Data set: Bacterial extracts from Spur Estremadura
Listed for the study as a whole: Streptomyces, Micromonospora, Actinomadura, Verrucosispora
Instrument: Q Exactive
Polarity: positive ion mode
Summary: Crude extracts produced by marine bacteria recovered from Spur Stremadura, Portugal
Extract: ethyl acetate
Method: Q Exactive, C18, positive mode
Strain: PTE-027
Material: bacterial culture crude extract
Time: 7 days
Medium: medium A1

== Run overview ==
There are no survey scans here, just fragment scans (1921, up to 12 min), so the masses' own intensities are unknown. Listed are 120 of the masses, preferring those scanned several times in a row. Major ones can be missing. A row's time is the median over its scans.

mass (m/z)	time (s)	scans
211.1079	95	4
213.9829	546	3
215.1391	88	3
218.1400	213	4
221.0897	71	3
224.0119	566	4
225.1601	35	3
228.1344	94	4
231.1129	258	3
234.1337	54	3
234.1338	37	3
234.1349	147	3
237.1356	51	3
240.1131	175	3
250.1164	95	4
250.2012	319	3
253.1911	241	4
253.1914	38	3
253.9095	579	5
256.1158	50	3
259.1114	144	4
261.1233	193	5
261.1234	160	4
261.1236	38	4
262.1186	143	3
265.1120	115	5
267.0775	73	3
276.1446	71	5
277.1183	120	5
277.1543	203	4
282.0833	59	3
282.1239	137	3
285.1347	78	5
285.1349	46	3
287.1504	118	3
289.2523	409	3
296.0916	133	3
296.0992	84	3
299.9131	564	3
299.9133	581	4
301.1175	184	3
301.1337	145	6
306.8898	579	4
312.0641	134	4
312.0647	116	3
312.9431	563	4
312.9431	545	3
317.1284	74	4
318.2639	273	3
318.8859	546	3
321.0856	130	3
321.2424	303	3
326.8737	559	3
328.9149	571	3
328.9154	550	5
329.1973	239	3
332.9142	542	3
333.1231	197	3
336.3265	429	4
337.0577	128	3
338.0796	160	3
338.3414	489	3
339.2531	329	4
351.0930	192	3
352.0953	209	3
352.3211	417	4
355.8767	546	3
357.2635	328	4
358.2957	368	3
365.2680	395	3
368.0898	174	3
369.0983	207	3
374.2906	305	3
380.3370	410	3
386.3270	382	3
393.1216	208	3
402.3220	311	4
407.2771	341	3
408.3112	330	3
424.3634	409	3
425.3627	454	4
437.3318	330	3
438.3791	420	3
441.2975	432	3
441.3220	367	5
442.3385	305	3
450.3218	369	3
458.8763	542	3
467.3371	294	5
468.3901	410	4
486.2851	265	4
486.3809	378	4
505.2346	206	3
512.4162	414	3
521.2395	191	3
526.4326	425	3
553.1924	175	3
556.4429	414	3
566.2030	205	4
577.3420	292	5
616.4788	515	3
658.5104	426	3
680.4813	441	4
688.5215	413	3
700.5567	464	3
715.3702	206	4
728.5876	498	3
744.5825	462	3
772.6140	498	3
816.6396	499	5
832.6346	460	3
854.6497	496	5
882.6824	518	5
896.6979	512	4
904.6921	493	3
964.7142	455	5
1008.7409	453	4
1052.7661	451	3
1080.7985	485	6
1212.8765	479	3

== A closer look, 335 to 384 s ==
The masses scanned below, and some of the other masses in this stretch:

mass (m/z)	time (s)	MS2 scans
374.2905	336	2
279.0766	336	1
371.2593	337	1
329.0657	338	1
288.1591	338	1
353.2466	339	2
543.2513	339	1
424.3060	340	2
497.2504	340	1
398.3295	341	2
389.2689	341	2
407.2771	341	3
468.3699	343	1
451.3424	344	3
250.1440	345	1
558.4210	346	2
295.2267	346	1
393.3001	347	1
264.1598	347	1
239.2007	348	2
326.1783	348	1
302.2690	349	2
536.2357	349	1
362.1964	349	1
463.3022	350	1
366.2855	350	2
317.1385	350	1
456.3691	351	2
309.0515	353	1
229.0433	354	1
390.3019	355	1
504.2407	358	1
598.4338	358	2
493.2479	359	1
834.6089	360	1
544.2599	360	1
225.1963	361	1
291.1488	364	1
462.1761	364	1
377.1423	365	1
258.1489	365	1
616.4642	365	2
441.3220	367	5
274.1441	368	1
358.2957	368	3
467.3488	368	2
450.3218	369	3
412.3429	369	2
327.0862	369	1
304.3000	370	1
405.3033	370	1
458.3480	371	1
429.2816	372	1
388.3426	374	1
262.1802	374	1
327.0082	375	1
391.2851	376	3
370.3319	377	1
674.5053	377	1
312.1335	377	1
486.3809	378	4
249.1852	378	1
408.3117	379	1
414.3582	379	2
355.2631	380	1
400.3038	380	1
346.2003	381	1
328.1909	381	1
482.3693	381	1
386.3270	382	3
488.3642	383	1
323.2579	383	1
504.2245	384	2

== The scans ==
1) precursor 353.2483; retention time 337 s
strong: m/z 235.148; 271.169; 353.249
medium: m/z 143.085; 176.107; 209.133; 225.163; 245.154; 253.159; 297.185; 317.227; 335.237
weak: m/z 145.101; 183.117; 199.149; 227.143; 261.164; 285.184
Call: The ion is C24H33O2+. Class: Steroids and steroid derivatives.
Peak formulas, by exact mass:
143.085 C11H11+
145.101 C11H13+
183.117 C14H15+
199.149 C15H19+
209.133 C16H17+
225.163 C17H21+
227.143 C16H19O+
235.148 C18H19+
245.154 C16H21O2+
253.159 C18H21O+
271.169 C18H23O2+ (C6H10 lost)
285.184 C19H25O2+ (C5H8 lost)
297.185 C20H25O2+ (C4H8 lost)
317.227 C24H29+ (2 H2O lost)
335.237 C24H31O+ (H2O lost)
353.249 C24H33O2+ precursor

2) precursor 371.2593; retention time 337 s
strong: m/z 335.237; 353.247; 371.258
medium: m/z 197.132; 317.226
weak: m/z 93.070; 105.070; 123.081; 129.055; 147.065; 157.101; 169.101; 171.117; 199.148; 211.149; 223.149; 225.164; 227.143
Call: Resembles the [M+H-H2O]+ spectrum of 12-Ketolithocholic acid (CC(CCC(=O)O)C1CCC2C3CCC4CC(O)CCC4(C)C3CC(=O)C12C, m/z 373.2737); the precursor differs by -H2. 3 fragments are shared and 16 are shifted. That gives C24H35O3+. Treat the relationship as a lead only.
Peak formulas, by exact mass:
93.070 C7H9+
105.070 C8H9+
123.081 C8H11O+
157.101 C12H13+
171.117 C13H15+
197.132 C15H17+
199.148 C15H19+
211.149 C16H19+
223.149 C17H19+
225.164 C17H21+
227.143 C16H19O+
317.226 C24H29+ (3 H2O lost)
335.237 C24H31O+ (2 H2O lost)
353.247 C24H33O2+ (H2O lost)
371.258 C24H35O3+ precursor

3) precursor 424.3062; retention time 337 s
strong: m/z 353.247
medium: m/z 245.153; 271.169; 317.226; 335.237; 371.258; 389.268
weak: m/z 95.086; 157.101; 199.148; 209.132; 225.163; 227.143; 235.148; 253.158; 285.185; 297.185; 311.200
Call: [M+NH4]+ of C24H38O5; best candidate, uncertain: 7-Ketodeoxycholic acid, CC(CCC(=O)O)C1CCC2C3C(=O)CC4CC(O)CCC4(C)C3CC(O)C12C. Class: Steroids and steroid derivatives.
Peak formulas, by exact mass:
95.086 C7H11+
157.101 C12H13+
199.148 C15H19+
209.132 C16H17+
225.163 C17H21+
227.143 C16H19O+
311.200 C21H27O2+
335.237 C24H31O+
353.247 C24H33O2+
371.258 C24H35O3+ (2 H2O + NH3 lost)
389.268 C24H37O4+ (H2O + NH3 lost)
Ranked candidates for C24H38O5 [M+NH4]+:
7-Ketodeoxycholic acid, CC(CCC(=O)O)C1CCC2C3C(=O)CC4CC(O)CCC4(C)C3CC(O)C12C 0.66
not listed 0.34

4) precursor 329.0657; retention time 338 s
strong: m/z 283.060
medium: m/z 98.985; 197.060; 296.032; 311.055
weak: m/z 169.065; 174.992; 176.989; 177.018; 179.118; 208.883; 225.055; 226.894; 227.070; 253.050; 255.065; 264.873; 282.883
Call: Likely formula C17H12O7 ([M+H]+, ion C17H13O7+).
Peak formulas, by exact mass:
169.065 C12H9O+
197.060 C13H9O2+
253.050 C15H9O4+ (C2H4O3 lost)
255.065 C15H11O4+ (C2H2O3 lost)
283.060 C16H11O5+ (CH2O2 lost)
311.055 C17H11O6+ (H2O lost)

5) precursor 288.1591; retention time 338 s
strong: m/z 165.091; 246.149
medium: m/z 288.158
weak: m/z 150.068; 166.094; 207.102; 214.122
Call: Likely formula C17H21NO3 ([M+H]+, ion C17H22NO3+).
Peak formulas, by exact mass:
165.091 C10H13O2+
207.102 C12H15O3+ (C5H7N lost)
246.149 C15H20NO2+ (C2H2O lost)
288.158 C17H22NO3+ precursor

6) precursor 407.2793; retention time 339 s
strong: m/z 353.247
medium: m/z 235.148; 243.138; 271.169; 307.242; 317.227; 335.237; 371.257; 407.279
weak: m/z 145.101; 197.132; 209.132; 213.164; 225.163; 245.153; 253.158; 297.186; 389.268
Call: Putatively 3-alpha-7-beta-12-keto (C24H38O5, [M+H]+): CC(CCC(=O)O)C1CCC2C3C(O)CC4CC(O)CCC4(C)C3CC(=O)C12C. (Lipids and lipid-like molecules > Steroids and steroid derivatives).
Peak formulas, by exact mass:
145.101 C11H13+
197.132 C15H17+
209.132 C16H17+
213.164 C16H21+
245.153 C16H21O2+
307.242 C23H31+
317.227 C24H29+
335.237 C24H31O+
353.247 C24H33O2+ (3 H2O lost)
371.257 C24H35O3+ (2 H2O lost)
389.268 C24H37O4+ (H2O lost)
407.279 C24H39O5+ precursor

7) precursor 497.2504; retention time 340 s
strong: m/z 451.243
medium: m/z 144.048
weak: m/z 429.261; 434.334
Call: Formula candidates: C25H41N2O4S2+, score 0.52. Top candidate: [M+H]+ of C25H40N2O4S2. Under C25H41N2O4S2+: assigned product ions: 451.243 C24H39N2O2S2+, 144.048 C6H10NOS+.

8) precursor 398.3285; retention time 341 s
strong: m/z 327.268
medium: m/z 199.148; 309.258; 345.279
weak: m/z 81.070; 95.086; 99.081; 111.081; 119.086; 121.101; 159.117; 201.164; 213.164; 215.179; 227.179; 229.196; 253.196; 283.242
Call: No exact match. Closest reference: trihydroxycholestanoic acid, CC(CCCC(C)C1CCC2C3C(O)CC4CC(O)CCC4(C)C3CC(O)C12C)C(=O)O ([M+NH4]+ 468.3684), shifted by -70.0419 (-C4H6O). (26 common, 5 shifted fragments) So [M+NH4]+ of C23H40O4. The scaffold is a hypothesis.
Peak formulas, by exact mass:
81.070 C6H9+
95.086 C7H11+
119.086 C9H11+
121.101 C9H13+
159.117 C12H15+
199.148 C15H19+
201.164 C15H21+
213.164 C16H21+
215.179 C16H23+
309.258 C23H33+
327.268 C23H35O+
345.279 C23H37O2+ (2 H2O + NH3 lost)

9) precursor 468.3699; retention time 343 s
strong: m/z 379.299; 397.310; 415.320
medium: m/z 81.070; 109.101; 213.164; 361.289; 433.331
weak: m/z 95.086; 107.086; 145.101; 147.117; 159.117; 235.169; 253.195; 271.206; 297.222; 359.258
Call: Likely formula C27H46O5 ([M+NH4]+, ion C27H50NO5+). Class: Steroids and steroid derivatives.
Peak formulas, by exact mass:
81.070 C6H9+
95.086 C7H11+
107.086 C8H11+
109.101 C8H13+
145.101 C11H13+
147.117 C11H15+
159.117 C12H15+
213.164 C16H21+
235.169 C15H23O2+
253.195 C19H25+
379.299 C27H39O+
397.310 C27H41O2+
415.320 C27H43O3+ (2 H2O + NH3 lost)
433.331 C27H45O4+ (H2O + NH3 lost)

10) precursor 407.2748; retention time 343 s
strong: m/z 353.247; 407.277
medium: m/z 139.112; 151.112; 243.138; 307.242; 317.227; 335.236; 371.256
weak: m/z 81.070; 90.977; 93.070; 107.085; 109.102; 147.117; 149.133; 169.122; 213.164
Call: Small ions: 151.112 C10H15O+, 149.133 C11H17+, 147.117 C11H15+, 139.112 C9H15O+, 109.102 C8H13+, 107.085 C8H11+, 93.070 C7H9+, 81.070 C6H9+.

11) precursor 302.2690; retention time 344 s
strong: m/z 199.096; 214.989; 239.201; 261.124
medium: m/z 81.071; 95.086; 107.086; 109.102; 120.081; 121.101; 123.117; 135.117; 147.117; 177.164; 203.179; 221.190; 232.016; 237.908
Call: The ion is C17H36NO3+.
Peak formulas, by exact mass:
81.071 C6H9+
95.086 C7H11+
107.086 C8H11+
109.102 C8H13+
121.101 C9H13+
123.117 C9H15+
135.117 C10H15+
147.117 C11H15+
203.179 C15H23+
221.190 C15H25O+
239.201 C15H27O2+

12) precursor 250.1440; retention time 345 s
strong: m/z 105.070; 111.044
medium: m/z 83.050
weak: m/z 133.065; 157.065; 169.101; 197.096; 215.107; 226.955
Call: The ion is C14H20NO3+. Class: Benzene and substituted derivatives.
Peak formulas, by exact mass:
83.050 C5H7O+
105.070 C8H9+
111.044 C6H7O2+
133.065 C9H9O+
215.107 C14H15O2+ (H2O + NH3 lost)

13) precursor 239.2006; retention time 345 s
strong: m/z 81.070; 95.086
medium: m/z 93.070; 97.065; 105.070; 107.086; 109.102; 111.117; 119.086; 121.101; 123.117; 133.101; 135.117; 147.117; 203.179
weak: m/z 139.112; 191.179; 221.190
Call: The ion is C15H27O2+.
Peak formulas, by exact mass:
81.070 C6H9+
93.070 C7H9+
95.086 C7H11+
97.065 C6H9O+
105.070 C8H9+
107.086 C8H11+
109.102 C8H13+
111.117 C8H15+
119.086 C9H11+
121.101 C9H13+
123.117 C9H15+
135.117 C10H15+
139.112 C9H15O+
191.179 C14H23+ (CH4O2 lost)
203.179 C15H23+ (2 H2O lost)
221.190 C15H25O+ (H2O lost)

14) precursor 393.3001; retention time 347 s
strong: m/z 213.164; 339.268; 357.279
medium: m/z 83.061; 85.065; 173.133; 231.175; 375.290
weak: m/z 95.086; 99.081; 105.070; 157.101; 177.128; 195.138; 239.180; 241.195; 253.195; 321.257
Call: The ion is C24H41O4+. Class: Steroids and steroid derivatives.
Peak formulas, by exact mass:
85.065 C5H9O+
95.086 C7H11+
99.081 C6H11O+
105.070 C8H9+
157.101 C12H13+
173.133 C13H17+
177.128 C12H17O+
195.138 C12H19O2+
213.164 C16H21+
231.175 C16H23O+
321.257 C24H33+
339.268 C24H35O+ (3 H2O lost)
357.279 C24H37O2+ (2 H2O lost)
375.290 C24H39O3+ (H2O lost)
Ranked candidates:
3-keto Petromyzonol, CC(CCCO)C1CCC2C3C(O)CC4CC(=O)CCC4(C)C3CC(O)C12C as [M+H]+ 0.05
CC(CCC(O)O)C1CCC2C3C(O)CC4CC(O)CCC4(C)C3CC(O)C12C as [M+H-H2O]+ (in silico) 0.04
CC(CC(O)CO)C1CCC2C3C(O)CC4CC(O)CCC4(C)C3CC(O)C12C as [M+H-H2O]+ (in silico) 0.03
not listed 0.88

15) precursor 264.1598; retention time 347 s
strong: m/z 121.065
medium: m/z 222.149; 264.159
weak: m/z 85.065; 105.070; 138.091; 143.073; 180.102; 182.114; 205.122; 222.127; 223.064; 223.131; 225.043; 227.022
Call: The ion is C15H22NO3+.
Peak formulas, by exact mass:
105.070 C8H9+
121.065 C8H9O+
138.091 C8H12NO+
180.102 C10H14NO2+ (C5H8O lost)
205.122 C13H17O2+ (C2H5NO lost)
222.149 C13H20NO2+ (C2H2O lost)
264.159 C15H22NO3+ precursor

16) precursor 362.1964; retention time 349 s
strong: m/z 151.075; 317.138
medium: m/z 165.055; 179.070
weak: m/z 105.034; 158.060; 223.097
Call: The ion is C20H28NO5+.
Peak formulas, by exact mass:
105.034 C7H5O+
151.075 C9H11O2+
165.055 C9H9O3+
179.070 C10H11O3+
223.097 C12H15O4+
317.138 C18H21O5+ (C2H7N lost)

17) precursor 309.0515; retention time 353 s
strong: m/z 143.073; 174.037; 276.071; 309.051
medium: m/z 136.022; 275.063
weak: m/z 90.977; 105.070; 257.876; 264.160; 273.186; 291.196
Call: Likely formula C17H12N2S2 ([M+H]+, ion C17H13N2S2+).
Peak formulas, by exact mass:
136.022 C7H6NS+
143.073 C10H9N+•
174.037 C10H8NS+
275.063 C17H11N2S+ (H2S lost)
276.071 C17H12N2S+•
309.051 C17H13N2S2+ precursor

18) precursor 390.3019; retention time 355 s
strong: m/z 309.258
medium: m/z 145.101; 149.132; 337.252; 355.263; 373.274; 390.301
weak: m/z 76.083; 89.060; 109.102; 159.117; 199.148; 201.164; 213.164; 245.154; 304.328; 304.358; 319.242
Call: The ion is C24H40NO3+. Class: Steroids and steroid derivatives.
Peak formulas, by exact mass:
109.102 C8H13+
145.101 C11H13+
149.132 C11H17+
159.117 C12H15+
199.148 C15H19+
201.164 C15H21+
213.164 C16H21+
245.154 C16H21O2+
309.258 C23H33+
319.242 C24H31+
337.252 C24H33O+ (2 H2O + NH3 lost)
355.263 C24H35O2+ (H2O + NH3 lost)
373.274 C24H37O3+ (NH3 lost)
390.301 C24H40NO3+ precursor
Ranked candidates:
CC(CCC(=O)O)C1CCC2C3=CCC4CCCCC4(C)C3CC(=O)C21C as [M+NH4]+ (in silico) 0.07
CC(CCC(=O)O)C1CCC2C3CCC4CC(N)CCC4(C)C3CC(=O)C12C as [M+H]+ (in silico) 0.03
not listed 0.90

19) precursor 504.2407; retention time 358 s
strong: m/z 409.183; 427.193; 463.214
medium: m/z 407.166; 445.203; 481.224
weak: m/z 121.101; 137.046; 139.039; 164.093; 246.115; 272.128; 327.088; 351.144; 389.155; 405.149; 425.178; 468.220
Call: Formula candidates: C18H38N3O13+, score 0.10.

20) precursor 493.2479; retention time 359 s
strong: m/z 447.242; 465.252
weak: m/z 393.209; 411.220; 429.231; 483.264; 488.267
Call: Formula candidates: C32H33N2O3+, score 0.75. Top candidate: [M+H]+ of C32H32N2O3. Under C32H33N2O3+: fragments: 465.252 C31H33N2O2+, 447.242 C31H31N2O+, 429.231 C31H29N2+. Precursor loses CO to 465.252, CH2O2 to 447.242.

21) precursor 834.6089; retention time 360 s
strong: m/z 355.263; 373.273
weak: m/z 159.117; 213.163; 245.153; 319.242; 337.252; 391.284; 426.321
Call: The ion is C48H84NO10+.
Peak formulas, by exact mass:
319.242 C24H31+
337.252 C24H33O+
355.263 C24H35O2+
373.273 C24H37O3+
426.321 C24H44NO5+

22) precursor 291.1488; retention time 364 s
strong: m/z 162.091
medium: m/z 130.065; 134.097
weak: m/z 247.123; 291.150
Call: The ion is C19H19N2O+.
Peak formulas, by exact mass:
130.065 C9H8N+
134.097 C9H12N+
162.091 C10H12NO+
291.150 C19H19N2O+ precursor

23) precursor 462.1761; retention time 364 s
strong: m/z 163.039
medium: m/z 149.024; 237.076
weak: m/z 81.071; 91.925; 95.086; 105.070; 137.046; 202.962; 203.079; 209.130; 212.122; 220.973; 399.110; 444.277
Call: Small ions: 105.070 C8H9+, 95.086 C7H11+, 81.071 C6H9+.

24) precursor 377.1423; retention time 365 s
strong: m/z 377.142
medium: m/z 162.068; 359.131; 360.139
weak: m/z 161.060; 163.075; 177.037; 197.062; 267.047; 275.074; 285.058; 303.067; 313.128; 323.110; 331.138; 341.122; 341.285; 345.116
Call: Precursor loses H2O to 359.131, CH4O to 345.116, 2 H2O to 341.122, CH2O2 to 331.138.

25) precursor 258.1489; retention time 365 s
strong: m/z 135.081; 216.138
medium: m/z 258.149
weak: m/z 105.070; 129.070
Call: The ion is C16H20NO2+.
Peak formulas, by exact mass:
135.081 C9H11O+
216.138 C14H18NO+ (C2H2O lost)
258.149 C16H20NO2+ precursor

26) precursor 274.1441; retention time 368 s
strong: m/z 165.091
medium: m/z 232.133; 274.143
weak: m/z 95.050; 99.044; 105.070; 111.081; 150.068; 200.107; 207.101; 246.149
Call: Likely formula C16H19NO3 ([M+H]+, ion C16H20NO3+).
Peak formulas, by exact mass:
99.044 C5H7O2+
165.091 C10H13O2+
200.107 C13H14NO+ (C3H6O2 lost)
207.101 C12H15O3+ (C4H5N lost)
232.133 C14H18NO2+ (C2H2O lost)
246.149 C15H20NO2+ (CO lost)
274.143 C16H20NO3+ precursor
Ranked candidates for C16H19NO3 [M+H]+:
COc1ccc(CCn2cccc2C(C)=O)cc1OC (in silico) 0.12
not listed 0.88

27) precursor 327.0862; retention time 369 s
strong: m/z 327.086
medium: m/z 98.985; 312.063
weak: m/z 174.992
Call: Likely formula C18H14O6 ([M+H]+, ion C18H15O6+).
Peak formulas, by exact mass:
312.063 C17H12O6+•
327.086 C18H15O6+ precursor
Ranked candidates for C18H14O6 [M+H]+:
COc1ccc(-c2cc(=O)c3c(OC)c4c(cc3o2)OCO4)cc1 (in silico) 0.12
Tlatlancuayin, COc1ccccc1-c1coc2cc3c(c(OC)c2c1=O)OCO3 0.04
Irisolone methyl ether, COc1ccc(-c2coc3cc4c(c(OC)c3c2=O)OCO4)cc1 0.03
not listed 0.81

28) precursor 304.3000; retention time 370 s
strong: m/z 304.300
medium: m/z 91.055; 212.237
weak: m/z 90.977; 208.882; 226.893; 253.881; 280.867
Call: [M]+ of C21H38N: Benzododecinium, CCCCCCCCCCCC[N+](C)(C)Cc1ccccc1, or an isomer much like it. Class: Benzene and substituted derivatives.
Peak formulas, by exact mass:
91.055 C7H7+
212.237 C14H30N+ (C7H8 lost)
304.300 C21H38N+ precursor

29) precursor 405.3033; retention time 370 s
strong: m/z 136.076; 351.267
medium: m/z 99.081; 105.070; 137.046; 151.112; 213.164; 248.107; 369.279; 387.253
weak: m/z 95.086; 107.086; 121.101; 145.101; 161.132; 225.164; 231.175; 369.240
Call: Small ions: 161.132 C12H17+, 151.112 C10H15O+, 145.101 C11H13+, 137.046 C5H5N4O+, 136.076 C8H10NO+, 121.101 C9H13+, 107.086 C8H11+, 105.070 C8H9+, 99.081 C6H11O+, 95.086 C7H11+.

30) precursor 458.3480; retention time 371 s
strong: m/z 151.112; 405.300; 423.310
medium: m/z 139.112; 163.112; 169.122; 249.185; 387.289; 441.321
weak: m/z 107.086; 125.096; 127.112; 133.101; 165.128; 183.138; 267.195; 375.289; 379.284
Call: Likely formula C25H44O6 ([M+NH4]+, ion C25H48NO6+).
Peak formulas, by exact mass:
107.086 C8H11+
125.096 C8H13O+
127.112 C8H15O+
133.101 C10H13+
139.112 C9H15O+
151.112 C10H15O+
163.112 C11H15O+
165.128 C11H17O+
169.122 C10H17O2+
183.138 C11H19O2+
249.185 C16H25O2+
267.195 C16H27O3+
375.289 C24H39O3+
379.284 C23H39O4+
387.289 C25H39O3+
405.300 C25H41O4+ (2 H2O + NH3 lost)
423.310 C25H43O5+ (H2O + NH3 lost)
441.321 C25H45O6+ (NH3 lost)

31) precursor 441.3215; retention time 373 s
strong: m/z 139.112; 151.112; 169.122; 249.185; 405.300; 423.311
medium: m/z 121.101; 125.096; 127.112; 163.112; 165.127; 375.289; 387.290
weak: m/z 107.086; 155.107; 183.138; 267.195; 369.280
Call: Appears at about the same time as scan 30, and together they fit one molecule, C25H44O6, as [M+NH4]+ there and [M+H]+ here. The ion is then C25H45O6+.
Peak formulas, by exact mass:
107.086 C8H11+
121.101 C9H13+
125.096 C8H13O+
127.112 C8H15O+
139.112 C9H15O+
151.112 C10H15O+
155.107 C9H15O2+
163.112 C11H15O+
165.127 C11H17O+
169.122 C10H17O2+
183.138 C11H19O2+
249.185 C16H25O2+
267.195 C16H27O3+
369.280 C25H37O2+
375.289 C24H39O3+
387.290 C25H39O3+ (3 H2O lost)
405.300 C25H41O4+ (2 H2O lost)
423.311 C25H43O5+ (H2O lost)

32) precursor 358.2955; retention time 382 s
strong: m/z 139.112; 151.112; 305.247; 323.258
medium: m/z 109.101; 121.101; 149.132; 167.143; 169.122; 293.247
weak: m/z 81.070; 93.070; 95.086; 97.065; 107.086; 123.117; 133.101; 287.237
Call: The ion is C20H40NO4+.
Peak formulas, by exact mass:
81.070 C6H9+
93.070 C7H9+
95.086 C7H11+
97.065 C6H9O+
107.086 C8H11+
109.101 C8H13+
121.101 C9H13+
123.117 C9H15+
133.101 C10H13+
139.112 C9H15O+
149.132 C11H17+
151.112 C10H15O+
167.143 C11H19O+
169.122 C10H17O2+
287.237 C20H31O+
293.247 C19H33O2+
305.247 C20H33O2+ (2 H2O + NH3 lost)
323.258 C20H35O3+ (H2O + NH3 lost)

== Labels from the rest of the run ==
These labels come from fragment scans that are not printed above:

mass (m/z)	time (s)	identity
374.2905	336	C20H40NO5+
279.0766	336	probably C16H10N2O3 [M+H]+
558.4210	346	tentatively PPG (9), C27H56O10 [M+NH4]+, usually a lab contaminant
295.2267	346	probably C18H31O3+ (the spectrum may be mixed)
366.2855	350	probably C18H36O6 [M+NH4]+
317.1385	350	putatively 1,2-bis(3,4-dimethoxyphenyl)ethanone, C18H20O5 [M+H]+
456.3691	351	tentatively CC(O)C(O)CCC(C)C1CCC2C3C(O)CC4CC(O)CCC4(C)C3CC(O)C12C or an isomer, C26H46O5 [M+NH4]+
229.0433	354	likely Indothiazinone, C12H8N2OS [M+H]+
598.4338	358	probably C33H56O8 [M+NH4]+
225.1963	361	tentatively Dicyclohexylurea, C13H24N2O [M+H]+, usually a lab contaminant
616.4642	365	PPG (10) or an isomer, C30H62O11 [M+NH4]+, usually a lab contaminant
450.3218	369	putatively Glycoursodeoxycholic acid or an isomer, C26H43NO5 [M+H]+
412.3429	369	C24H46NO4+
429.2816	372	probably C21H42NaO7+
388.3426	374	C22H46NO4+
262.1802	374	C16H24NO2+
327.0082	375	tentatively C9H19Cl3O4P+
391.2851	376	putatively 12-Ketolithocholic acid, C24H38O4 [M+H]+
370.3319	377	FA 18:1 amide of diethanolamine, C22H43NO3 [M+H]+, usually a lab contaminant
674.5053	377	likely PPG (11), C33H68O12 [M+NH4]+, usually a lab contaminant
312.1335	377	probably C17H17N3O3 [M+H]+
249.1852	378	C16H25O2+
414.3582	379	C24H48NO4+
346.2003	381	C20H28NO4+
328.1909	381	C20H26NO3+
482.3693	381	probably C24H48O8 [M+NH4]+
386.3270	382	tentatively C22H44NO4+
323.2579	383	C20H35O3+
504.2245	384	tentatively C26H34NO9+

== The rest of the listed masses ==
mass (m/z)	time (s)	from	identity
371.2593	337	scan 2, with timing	probably [M+H-2H2O]+ of the molecule that gives 424.3060 (tentatively 7-Ketodeoxycholic acid)
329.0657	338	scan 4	probably C17H12O7 [M+H]+
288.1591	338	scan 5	probably C17H21NO3 [M+H]+
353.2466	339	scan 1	C24H33O2+
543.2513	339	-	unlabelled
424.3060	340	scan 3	tentatively 7-Ketodeoxycholic acid, C24H38O5 [M+NH4]+
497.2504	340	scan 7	unlabelled
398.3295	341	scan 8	probably C23H40O4 [M+NH4]+
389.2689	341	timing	probably [M+H-H2O]+ of the molecule that gives 424.3060 (tentatively 7-Ketodeoxycholic acid)
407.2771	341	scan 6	putatively 3-alpha-7-beta-12-keto, C24H38O5 [M+H]+
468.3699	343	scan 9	probably C27H46O5 [M+NH4]+
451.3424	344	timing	probably [M+H]+ of the molecule that gives 468.3699 (C27H46O5)
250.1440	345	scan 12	C14H20NO3+
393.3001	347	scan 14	C24H41O4+
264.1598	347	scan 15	C15H22NO3+
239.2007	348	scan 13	C15H27O2+
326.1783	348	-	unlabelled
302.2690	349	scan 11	C17H36NO3+
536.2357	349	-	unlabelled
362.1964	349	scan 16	C20H28NO5+
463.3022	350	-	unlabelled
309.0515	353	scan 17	probably C17H12N2S2 [M+H]+
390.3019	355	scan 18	C24H40NO3+
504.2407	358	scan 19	unlabelled
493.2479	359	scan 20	unlabelled
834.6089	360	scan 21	C48H84NO10+
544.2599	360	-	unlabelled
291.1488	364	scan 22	C19H19N2O+
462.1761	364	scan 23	unlabelled
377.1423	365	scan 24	unlabelled
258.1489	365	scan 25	C16H20NO2+
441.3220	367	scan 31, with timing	probably [M+H]+ of the molecule that gives 458.3480 (C25H44O6)
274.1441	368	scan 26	probably C16H19NO3 [M+H]+
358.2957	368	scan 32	C20H40NO4+
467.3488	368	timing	probably [M+NH4]+ of the molecule that gives 450.3218 (putatively Glycoursodeoxycholic acid or an isomer)
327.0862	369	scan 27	probably C18H14O6 [M+H]+
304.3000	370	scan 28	Benzododecinium or an isomer, C21H38N [M]+, usually a lab contaminant
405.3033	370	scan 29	unlabelled
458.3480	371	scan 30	probably C25H44O6 [M+NH4]+
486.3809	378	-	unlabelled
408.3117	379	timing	probably [M+NH4]+ of the molecule that gives 391.2851 (putatively 12-Ketolithocholic acid)
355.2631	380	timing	probably [M+H-2H2O]+ of the molecule that gives 391.2851 (putatively 12-Ketolithocholic acid)
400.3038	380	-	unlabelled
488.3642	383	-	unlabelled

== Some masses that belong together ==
- At 340 s, 3 masses probably come from one molecule, tentatively 7-Ketodeoxycholic acid (C24H38O5): 424.3060 [M+NH4]+, 389.2689 [M+H-H2O]+ and 371.2593 [M+H-2H2O]+.
- At 343 s, 2 masses probably come from one molecule, C27H46O5: 468.3699 [M+NH4]+ and 451.3424 [M+H]+.
- At 369 s, 2 masses probably come from one molecule, putatively Glycoursodeoxycholic acid or an isomer (C26H43NO5): 450.3218 [M+H]+ and 467.3488 [M+NH4]+.
- At 371 s, 2 masses probably come from one molecule, C25H44O6: 458.3480 [M+NH4]+ and 441.3220 [M+H]+.
- At 376 s, 3 masses probably come from one molecule, putatively 12-Ketolithocholic acid (C24H38O4): 391.2851 [M+H]+, 408.3117 [M+NH4]+ and 355.2631 [M+H-2H2O]+.